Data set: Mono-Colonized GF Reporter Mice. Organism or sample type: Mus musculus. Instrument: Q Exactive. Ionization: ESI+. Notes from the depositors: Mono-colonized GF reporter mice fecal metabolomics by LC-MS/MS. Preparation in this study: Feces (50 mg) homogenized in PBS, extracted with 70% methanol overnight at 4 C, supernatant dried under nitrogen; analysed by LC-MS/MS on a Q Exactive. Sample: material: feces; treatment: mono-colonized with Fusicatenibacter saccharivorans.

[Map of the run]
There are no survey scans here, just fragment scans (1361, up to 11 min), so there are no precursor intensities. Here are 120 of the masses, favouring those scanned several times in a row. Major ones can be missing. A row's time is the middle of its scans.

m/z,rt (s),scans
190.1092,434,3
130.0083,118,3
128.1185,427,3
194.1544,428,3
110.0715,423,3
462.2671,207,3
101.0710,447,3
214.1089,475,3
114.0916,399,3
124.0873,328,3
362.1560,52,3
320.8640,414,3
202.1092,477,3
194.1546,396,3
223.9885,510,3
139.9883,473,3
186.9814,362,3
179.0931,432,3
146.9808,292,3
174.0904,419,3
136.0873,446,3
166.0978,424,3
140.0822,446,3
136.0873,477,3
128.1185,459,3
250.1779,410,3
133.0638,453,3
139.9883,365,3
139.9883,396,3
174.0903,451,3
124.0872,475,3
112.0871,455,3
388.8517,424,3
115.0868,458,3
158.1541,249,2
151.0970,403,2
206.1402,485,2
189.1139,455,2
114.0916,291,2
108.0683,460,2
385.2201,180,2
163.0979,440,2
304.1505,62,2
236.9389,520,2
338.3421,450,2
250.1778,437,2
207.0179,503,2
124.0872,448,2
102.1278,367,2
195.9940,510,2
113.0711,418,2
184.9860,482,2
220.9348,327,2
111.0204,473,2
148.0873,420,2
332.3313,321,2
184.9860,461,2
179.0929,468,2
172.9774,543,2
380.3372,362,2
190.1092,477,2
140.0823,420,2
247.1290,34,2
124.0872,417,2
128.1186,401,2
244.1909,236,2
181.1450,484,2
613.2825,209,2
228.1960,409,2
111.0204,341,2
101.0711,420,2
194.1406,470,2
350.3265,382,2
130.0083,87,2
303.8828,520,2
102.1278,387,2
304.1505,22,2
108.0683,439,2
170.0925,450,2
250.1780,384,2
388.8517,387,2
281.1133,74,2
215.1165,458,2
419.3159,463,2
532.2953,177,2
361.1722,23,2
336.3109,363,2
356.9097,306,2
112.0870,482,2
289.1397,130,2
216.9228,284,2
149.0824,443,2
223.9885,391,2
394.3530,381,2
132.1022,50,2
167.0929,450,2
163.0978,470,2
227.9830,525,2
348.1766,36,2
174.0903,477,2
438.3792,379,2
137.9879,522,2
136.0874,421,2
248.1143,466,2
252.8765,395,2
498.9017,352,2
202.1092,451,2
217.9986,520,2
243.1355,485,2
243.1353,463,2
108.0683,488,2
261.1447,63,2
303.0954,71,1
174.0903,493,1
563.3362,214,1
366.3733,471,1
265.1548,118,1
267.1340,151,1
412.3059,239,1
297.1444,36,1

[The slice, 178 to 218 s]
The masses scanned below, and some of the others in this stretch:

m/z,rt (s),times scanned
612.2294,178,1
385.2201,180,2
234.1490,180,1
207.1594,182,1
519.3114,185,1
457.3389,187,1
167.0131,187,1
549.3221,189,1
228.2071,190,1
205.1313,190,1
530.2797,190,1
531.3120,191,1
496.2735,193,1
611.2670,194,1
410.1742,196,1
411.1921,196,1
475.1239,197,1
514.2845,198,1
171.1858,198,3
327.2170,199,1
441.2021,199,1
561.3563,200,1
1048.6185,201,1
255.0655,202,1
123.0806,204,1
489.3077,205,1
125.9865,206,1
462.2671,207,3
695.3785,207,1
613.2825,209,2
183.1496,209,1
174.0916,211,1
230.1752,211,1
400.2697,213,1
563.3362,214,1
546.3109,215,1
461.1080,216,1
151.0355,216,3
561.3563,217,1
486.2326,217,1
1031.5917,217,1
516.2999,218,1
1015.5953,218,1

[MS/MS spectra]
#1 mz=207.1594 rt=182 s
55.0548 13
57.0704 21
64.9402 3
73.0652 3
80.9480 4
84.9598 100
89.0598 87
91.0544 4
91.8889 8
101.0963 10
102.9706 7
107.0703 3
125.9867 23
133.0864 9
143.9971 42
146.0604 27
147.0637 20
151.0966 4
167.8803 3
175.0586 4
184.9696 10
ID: Ion formula C10H23O4+; adduct and structure open. Much of the strong signal is not assigned to this ion.

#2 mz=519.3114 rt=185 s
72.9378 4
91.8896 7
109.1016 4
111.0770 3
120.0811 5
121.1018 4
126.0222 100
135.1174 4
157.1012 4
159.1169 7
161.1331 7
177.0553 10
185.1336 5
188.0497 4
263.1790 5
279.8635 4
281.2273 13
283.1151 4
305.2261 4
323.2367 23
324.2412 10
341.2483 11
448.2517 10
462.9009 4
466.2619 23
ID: Ion C25H47N2O7S+, likely [M+NH4]+ of C25H43NO7S; structure open. Likely class: Steroids and steroid derivatives.
Chance of each structure for C25H43NO7S [M+NH4]+: 10% CC(CC(=O)NCCS(=O)(=O)O)C1CCC2C3C(O)C(O)C4CC(O)CCC4(C)C3CCC12C (in silico); 8% CC(CC(=O)NCCS(=O)(=O)O)C1CCC2C3C(O)CC4CC(O)CCC4(C)C3CC(O)C12C; 82% not listed
Assigned peaks: m/z 466.2619 C25H40NO5S+ (loss of 2 H2O + NH3); m/z 448.2517 C25H38NO4S+; m/z 341.2483 C23H33O2+; m/z 281.2273 C21H29+; m/z 185.1336 C14H17+; m/z 177.0553 C10H9O3+; m/z 161.1331 C12H17+; m/z 159.1169 C12H15+; m/z 135.1174 C10H15+; m/z 126.0222 C2H8NO3S+; m/z 121.1018 C9H13+; m/z 120.0811 C8H10N+; m/z 109.1016 C8H13+

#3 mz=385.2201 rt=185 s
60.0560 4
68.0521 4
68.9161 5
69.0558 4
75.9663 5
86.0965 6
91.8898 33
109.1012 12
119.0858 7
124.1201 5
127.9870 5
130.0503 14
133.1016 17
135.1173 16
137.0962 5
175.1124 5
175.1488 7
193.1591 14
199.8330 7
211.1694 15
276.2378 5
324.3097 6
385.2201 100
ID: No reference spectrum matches. Formula: undetermined. Low-mass fragments fit 137.0962 C9H13O+, 135.1173 C10H15+, 133.1016 C10H13+, 130.0503 C5H8NO3+, 119.0858 C9H11+, 109.1012 C8H13+, 86.0965 C5H12N+. Possible markers: 86.0965 (leucine or isoleucine immonium).

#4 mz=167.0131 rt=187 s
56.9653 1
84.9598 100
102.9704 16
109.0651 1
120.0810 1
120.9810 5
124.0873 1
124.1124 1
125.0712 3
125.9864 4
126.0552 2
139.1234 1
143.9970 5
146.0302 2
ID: Reads as inorganic or metal-containing ion.

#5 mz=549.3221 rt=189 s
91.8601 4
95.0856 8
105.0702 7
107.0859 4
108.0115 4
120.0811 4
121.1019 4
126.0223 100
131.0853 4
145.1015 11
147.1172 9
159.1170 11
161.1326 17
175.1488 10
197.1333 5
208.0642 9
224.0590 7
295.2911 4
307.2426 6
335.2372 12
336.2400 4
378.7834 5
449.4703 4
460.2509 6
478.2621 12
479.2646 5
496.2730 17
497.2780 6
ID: Ion C26H49N2O8S+, likely [M+NH4]+ of C26H45NO8S; structure open.
Chance of each structure for C26H45NO8S [M+NH4]+: 15% CC(CC(O)C(=O)NCCS(=O)(=O)O)C1CC(O)C2C3C(O)CC4CC(O)CCC4(C)C3CCC12C; 8% CC(CC(O)C(=O)NCCS(=O)(=O)O)C1CCC2C3C(O)C(O)C4CC(O)CCC4(C)C3CCC12C (in silico); 77% not listed
Assigned peaks: m/z 496.2730 C26H42NO6S+ (loss of 2 H2O + NH3); m/z 478.2621 C26H40NO5S+; m/z 460.2509 C26H38NO4S+; m/z 224.0590 C7H14NO5S+; m/z 208.0642 C7H14NO4S+; m/z 197.1333 C15H17+; m/z 175.1488 C13H19+; m/z 161.1326 C12H17+; m/z 159.1170 C12H15+; m/z 147.1172 C11H15+; m/z 145.1015 C11H13+; m/z 131.0853 C10H11+; m/z 126.0223 C2H8NO3S+; m/z 121.1019 C9H13+; m/z 120.0811 C8H10N+; m/z 108.0115 C2H6NO2S+; m/z 107.0859 C8H11+; m/z 105.0702 C8H9+; m/z 95.0856 C7H11+

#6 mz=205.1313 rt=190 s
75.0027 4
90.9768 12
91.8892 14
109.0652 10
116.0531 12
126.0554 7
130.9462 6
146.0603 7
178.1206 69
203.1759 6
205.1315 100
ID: Ion formula C10H18N2NaO+; adduct and structure open. This scan alone may not settle the call.
Assigned peaks: m/z 205.1315 C10H18N2NaO+ precursor; m/z 178.1206 C9H17NNaO+ (loss of HCN); m/z 109.0652 C7H9O+ (loss of C3H9N2Na)

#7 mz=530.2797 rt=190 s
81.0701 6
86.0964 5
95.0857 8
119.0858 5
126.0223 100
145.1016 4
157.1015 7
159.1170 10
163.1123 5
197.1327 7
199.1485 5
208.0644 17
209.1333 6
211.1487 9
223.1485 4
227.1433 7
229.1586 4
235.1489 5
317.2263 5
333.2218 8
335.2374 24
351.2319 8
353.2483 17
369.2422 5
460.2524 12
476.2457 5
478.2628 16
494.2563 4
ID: Tentative composition C26H44NO8S+.
Assigned peaks: m/z 494.2563 C26H40NO6S+ (loss of 2 H2O); m/z 476.2457 C26H38NO5S+ (loss of 3 H2O); m/z 369.2422 C24H33O3+; m/z 353.2483 C24H33O2+; m/z 351.2319 C24H31O2+; m/z 335.2374 C24H31O+; m/z 333.2218 C24H29O+; m/z 317.2263 C24H29+; m/z 235.1489 C18H19+; m/z 229.1586 C16H21O+; m/z 227.1433 C16H19O+; m/z 223.1485 C17H19+; m/z 211.1487 C16H19+; m/z 209.1333 C16H17+; m/z 208.0644 C7H14NO4S+; m/z 199.1485 C15H19+; m/z 197.1327 C15H17+; m/z 163.1123 C11H15O+; m/z 159.1170 C12H15+; m/z 157.1015 C12H13+; m/z 145.1016 C11H13+; m/z 126.0223 C2H8NO3S+; m/z 119.0858 C9H11+; m/z 95.0857 C7H11+; m/z 86.0964 C5H12N+; m/z 81.0701 C6H9+

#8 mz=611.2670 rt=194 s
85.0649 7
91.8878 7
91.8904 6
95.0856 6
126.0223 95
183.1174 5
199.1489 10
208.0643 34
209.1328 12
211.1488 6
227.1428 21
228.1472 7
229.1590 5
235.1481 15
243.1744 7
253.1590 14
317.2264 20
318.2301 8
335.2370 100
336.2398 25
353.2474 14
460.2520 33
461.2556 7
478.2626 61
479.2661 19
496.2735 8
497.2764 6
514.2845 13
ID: Ion C26H47N2O10S2+, likely [M+NH4]+ of C26H43NO10S2; structure open.
Assigned peaks: m/z 514.2845 C26H44NO7S+ (loss of H3NO3S); m/z 497.2764 C26H41O9+; m/z 243.1744 C17H23O+; m/z 229.1590 C16H21O+; m/z 227.1428 C16H19O+; m/z 211.1488 C16H19+; m/z 208.0643 C7H14NO4S+; m/z 199.1489 C15H19+; m/z 183.1174 C14H15+; m/z 126.0223 C2H8NO3S+; m/z 95.0856 C7H11+; m/z 85.0649 C5H9O+

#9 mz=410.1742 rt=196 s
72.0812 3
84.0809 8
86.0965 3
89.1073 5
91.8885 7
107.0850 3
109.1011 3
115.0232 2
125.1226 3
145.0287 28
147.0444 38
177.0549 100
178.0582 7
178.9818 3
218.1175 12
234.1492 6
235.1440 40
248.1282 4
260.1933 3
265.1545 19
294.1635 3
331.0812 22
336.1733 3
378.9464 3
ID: Ion C19H28N3O5S+, likely [M+H]+ of C19H27N3O5S; structure open. This scan alone may not settle the call.
Assigned peaks: m/z 265.1545 C14H21N2O3+ (loss of C5H7NO2S); m/z 235.1440 C13H19N2O2+ (loss of C6H9NO3S); m/z 234.1492 C14H20NO2+ (loss of C5H8N2O3S); m/z 218.1175 C13H16NO2+ (loss of C6H12N2O3S); m/z 177.0549 C10H9O3+; m/z 147.0444 C9H7O2+; m/z 145.0287 C9H5O2+; m/z 89.1073 C4H13N2+; m/z 84.0809 C5H10N+

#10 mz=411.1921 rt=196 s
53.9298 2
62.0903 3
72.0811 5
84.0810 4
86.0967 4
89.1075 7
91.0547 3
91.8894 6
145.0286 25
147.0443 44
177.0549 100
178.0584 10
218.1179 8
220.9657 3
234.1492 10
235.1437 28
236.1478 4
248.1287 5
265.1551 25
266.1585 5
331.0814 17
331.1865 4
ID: Tentatively COc1cc(C=CC(=O)NCCCCNC(=O)C=Cc2ccc(O)cc2)ccc1O (C23H26N2O5, [M+H]+).
Chance of each structure for C23H26N2O5 [M+H]+: 70% COc1cc(C=CC(=O)NCCCCNC(=O)C=Cc2ccc(O)cc2)ccc1O; 4% Coumaroyl feruloylputrescine, COc1cc(C=CC(=O)N(CCCCN)C(=O)C=Cc2ccc(O)cc2)ccc1O; 26% not listed
Assigned peaks: m/z 265.1551 C14H21N2O3+ (loss of C9H6O2); m/z 248.1287 C14H18NO3+ (loss of C9H9NO2); m/z 235.1437 C13H19N2O2+ (loss of C10H8O3); m/z 234.1492 C14H20NO2+ (loss of C9H7NO3); m/z 218.1179 C13H16NO2+ (loss of C10H11NO3); m/z 177.0549 C10H9O3+; m/z 147.0443 C9H7O2+; m/z 145.0286 C9H5O2+; m/z 89.1075 C4H13N2+; m/z 84.0810 C5H10N+; m/z 72.0811 C4H10N+

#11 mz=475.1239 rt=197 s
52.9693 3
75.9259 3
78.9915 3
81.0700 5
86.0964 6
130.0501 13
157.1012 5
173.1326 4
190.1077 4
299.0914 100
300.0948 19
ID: [M+H]+ of C23H22O11; a weak lead is Apigenin 7-O-(6''-O-acetylglucoside), CC(=O)OCC1OC(Oc2cc(O)c3c(=O)cc(-c4ccc(O)cc4)oc3c2)C(O)C(O)C1O or something close to it. This scan alone may not settle the call.
Assigned peaks: m/z 299.0914 C17H15O5+ (loss of C6H8O6); m/z 157.1012 C12H13+; m/z 81.0700 C6H9+

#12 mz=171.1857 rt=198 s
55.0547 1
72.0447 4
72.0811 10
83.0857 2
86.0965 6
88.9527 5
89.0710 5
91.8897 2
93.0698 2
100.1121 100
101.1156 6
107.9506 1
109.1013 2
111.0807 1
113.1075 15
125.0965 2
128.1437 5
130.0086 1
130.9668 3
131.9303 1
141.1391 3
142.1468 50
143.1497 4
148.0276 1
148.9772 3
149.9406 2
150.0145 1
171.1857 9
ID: Ion C10H23N2+, likely [M+H]+ of C10H22N2; structure open.
Chance of each structure for C10H22N2 [M+H]+: 17% N,N,N',N'-tetraethylethene-1,2-diamine, CCN(C=CN(CC)CC)CC; 83% not listed
Assigned peaks: m/z 171.1857 C10H23N2+ precursor; m/z 128.1437 C8H18N+ (loss of C2H5N); m/z 113.1075 C6H13N2+ (loss of C4H10); m/z 100.1121 C6H14N+ (loss of C4H9N); m/z 86.0965 C5H12N+ (loss of C5H11N); m/z 72.0811 C4H10N+ (loss of C6H13N)

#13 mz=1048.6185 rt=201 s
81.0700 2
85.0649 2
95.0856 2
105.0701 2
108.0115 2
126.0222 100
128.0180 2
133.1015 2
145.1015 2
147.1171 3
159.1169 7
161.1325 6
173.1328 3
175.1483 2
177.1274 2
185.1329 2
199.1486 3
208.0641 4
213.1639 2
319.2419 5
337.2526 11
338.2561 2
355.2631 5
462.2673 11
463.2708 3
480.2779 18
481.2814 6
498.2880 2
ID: [2M+NH4]+ of C26H45NO7S; a weak lead is taurohyocholic acid, CC(CCC(=O)NCCS(=O)(=O)O)C1CCC2C3C(O)C(O)C4CC(O)CCC4(C)C3CCC12C or something close to it. Another ion of the same compound would help confirm this.
Assigned peaks: m/z 355.2631 C24H35O2+; m/z 208.0641 C7H14NO4S+; m/z 161.1325 C12H17+; m/z 159.1169 C12H15+; m/z 126.0222 C2H8NO3S+

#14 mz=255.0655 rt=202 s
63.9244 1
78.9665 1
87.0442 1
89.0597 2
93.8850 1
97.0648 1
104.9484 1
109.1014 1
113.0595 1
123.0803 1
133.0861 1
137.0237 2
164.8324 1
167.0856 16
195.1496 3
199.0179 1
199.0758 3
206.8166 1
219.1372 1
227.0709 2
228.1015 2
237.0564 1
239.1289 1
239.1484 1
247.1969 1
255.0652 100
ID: Ion C15H11O4+, likely [M+H]+ of C15H10O4; structure open.
Chance of each structure for C15H10O4 [M+H]+: 7% Hispidol, O=C1C(=Cc2ccc(O)cc2)Oc2cc(O)ccc21; 7% O=Cc1c(C=Cc2ccoc2)oc2ccc(O)cc12; 3% O=C1C(=Cc2cccc(O)c2)Oc2ccc(O)cc21; 83% not listed
Assigned peaks: m/z 255.0652 C15H11O4+ precursor; m/z 227.0709 C14H11O3+ (loss of CO); m/z 199.0758 C13H11O2+ (loss of C2O2); m/z 167.0856 C13H11+ (loss of C2O4); m/z 137.0237 C7H5O3+ (loss of C8H6O)

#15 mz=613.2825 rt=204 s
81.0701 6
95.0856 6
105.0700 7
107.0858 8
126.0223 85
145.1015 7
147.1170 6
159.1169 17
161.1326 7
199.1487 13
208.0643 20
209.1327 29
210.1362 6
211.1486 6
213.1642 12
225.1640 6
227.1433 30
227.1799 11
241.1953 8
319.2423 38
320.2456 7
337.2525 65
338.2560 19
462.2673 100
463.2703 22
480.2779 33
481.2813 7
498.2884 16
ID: Ion formula C26H49N2O10S2+; adduct and structure open.
Assigned peaks: m/z 241.1953 C18H25+; m/z 227.1799 C17H23+; m/z 227.1433 C16H19O+; m/z 225.1640 C17H21+; m/z 213.1642 C16H21+; m/z 211.1486 C16H19+; m/z 208.0643 C7H14NO4S+; m/z 199.1487 C15H19+; m/z 161.1326 C12H17+; m/z 159.1169 C12H15+; m/z 147.1170 C11H15+; m/z 145.1015 C11H13+; m/z 126.0223 C2H8NO3S+; m/z 107.0858 C8H11+; m/z 105.0700 C8H9+; m/z 95.0856 C7H11+; m/z 81.0701 C6H9+

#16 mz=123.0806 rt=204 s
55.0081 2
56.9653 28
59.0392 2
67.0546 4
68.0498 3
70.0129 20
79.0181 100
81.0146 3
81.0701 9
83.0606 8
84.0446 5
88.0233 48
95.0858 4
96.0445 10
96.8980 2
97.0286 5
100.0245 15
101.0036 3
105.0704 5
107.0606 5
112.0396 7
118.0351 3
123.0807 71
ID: Ion C8H11O+, likely [M+H]+ of C8H10O; structure open.

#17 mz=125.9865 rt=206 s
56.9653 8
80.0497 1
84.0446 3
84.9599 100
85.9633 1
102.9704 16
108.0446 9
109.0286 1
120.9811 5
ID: Reads as calcium adduct ion (CaC3H4NO2+).

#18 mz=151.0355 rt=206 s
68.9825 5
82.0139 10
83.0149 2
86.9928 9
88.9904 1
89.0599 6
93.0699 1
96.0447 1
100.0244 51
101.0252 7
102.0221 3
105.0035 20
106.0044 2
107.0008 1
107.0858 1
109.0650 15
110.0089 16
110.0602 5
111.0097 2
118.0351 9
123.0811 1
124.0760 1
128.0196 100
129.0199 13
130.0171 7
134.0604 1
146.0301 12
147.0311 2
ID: Reads as magnesium adduct ion (MgC5H7N2O2+).

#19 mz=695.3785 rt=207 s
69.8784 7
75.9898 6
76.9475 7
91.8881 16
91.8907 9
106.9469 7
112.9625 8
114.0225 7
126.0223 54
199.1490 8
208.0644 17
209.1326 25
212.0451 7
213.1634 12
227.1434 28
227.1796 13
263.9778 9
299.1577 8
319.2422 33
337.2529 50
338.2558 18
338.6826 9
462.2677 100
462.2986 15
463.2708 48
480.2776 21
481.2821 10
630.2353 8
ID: Ion formula C32H59N2O12S+; adduct and structure open.
Assigned peaks: m/z 299.1577 C18H23N2S+; m/z 227.1796 C17H23+; m/z 227.1434 C16H19O+; m/z 213.1634 C16H21+; m/z 208.0644 C7H14NO4S+; m/z 199.1490 C15H19+; m/z 126.0223 C2H8NO3S+

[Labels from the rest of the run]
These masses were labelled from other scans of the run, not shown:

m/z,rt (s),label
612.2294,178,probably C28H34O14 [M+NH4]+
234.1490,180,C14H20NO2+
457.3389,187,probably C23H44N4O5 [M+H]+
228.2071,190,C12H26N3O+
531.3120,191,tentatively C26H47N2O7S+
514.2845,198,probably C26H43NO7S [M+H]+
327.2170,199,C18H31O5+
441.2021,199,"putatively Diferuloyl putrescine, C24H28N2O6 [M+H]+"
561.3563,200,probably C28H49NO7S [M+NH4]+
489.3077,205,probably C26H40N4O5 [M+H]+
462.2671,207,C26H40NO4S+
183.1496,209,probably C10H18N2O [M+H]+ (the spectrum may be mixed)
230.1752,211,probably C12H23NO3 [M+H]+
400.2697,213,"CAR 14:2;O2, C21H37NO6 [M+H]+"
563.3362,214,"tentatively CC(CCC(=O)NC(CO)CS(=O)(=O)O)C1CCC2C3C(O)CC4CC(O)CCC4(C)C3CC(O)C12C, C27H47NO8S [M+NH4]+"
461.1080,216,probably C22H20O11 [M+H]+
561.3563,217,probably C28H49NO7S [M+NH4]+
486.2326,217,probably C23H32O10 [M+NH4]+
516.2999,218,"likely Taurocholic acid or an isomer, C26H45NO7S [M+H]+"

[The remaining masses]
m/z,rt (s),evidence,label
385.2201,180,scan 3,no label
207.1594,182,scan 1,probably C10H23O4+ (the spectrum may be mixed)
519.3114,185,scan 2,probably C25H43NO7S [M+NH4]+
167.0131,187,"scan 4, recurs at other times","probably an inorganic or metal-containing ion (perhaps background, or a peak's tail)"
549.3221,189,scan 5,probably C26H45NO8S [M+NH4]+
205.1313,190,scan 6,probably C10H18N2NaO+
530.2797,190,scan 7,tentatively C26H44NO8S+
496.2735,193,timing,probably [M+H-2H2O]+ of the molecule that gives 549.3221 (C26H45NO8S)
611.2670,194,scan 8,probably C26H43NO10S2 [M+NH4]+
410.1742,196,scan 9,probably C19H27N3O5S [M+H]+
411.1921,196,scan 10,"tentatively COc1cc(C=CC(=O)NCCCCNC(=O)C=Cc2ccc(O)cc2)ccc1O, C23H26N2O5 [M+H]+"
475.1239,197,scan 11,"tentatively Apigenin 7-O-(6''-O-acetylglucoside) or an isomer, C23H22O11 [M+H]+"
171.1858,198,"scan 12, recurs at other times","probably C10H22N2 [M+H]+ (perhaps background, or a peak's tail)"
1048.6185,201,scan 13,"tentatively taurohyocholic acid or an isomer, C26H45NO7S [2M+NH4]+"
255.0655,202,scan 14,probably C15H10O4 [M+H]+
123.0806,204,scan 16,probably C8H10O [M+H]+
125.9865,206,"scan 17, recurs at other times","probably a calcium adduct ion (perhaps background, or a peak's tail)"
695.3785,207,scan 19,C32H59N2O12S+
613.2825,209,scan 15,C26H49N2O10S2+
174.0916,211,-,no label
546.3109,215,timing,probably [M+H]+ of the molecule that gives 563.3362 (C27H47NO8S)
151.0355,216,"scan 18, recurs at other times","probably a magnesium adduct ion (perhaps background, or a peak's tail)"
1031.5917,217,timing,probably [2M+H]+ of the molecule that gives 516.2999 (likely Taurocholic acid or an isomer)
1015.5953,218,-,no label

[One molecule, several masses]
- At 189 s, 2 masses probably come from one molecule, C26H45NO8S: 549.3221 [M+NH4]+ and 496.2735 [M+H-2H2O]+.
- At 214 s, 2 masses probably come from one molecule, tentatively CC(CCC(=O)NC(CO)CS(=O)(=O)O)C1CCC2C3C(O)CC4CC(O)CCC4(C)C3CC(O)C12C (C27H47NO8S): 563.3362 [M+NH4]+ and 546.3109 [M+H]+.
- At 218 s, 2 masses probably come from one molecule, likely Taurocholic acid or an isomer (C26H45NO7S): 516.2999 [M+H]+ and 1031.5917 [2M+H]+.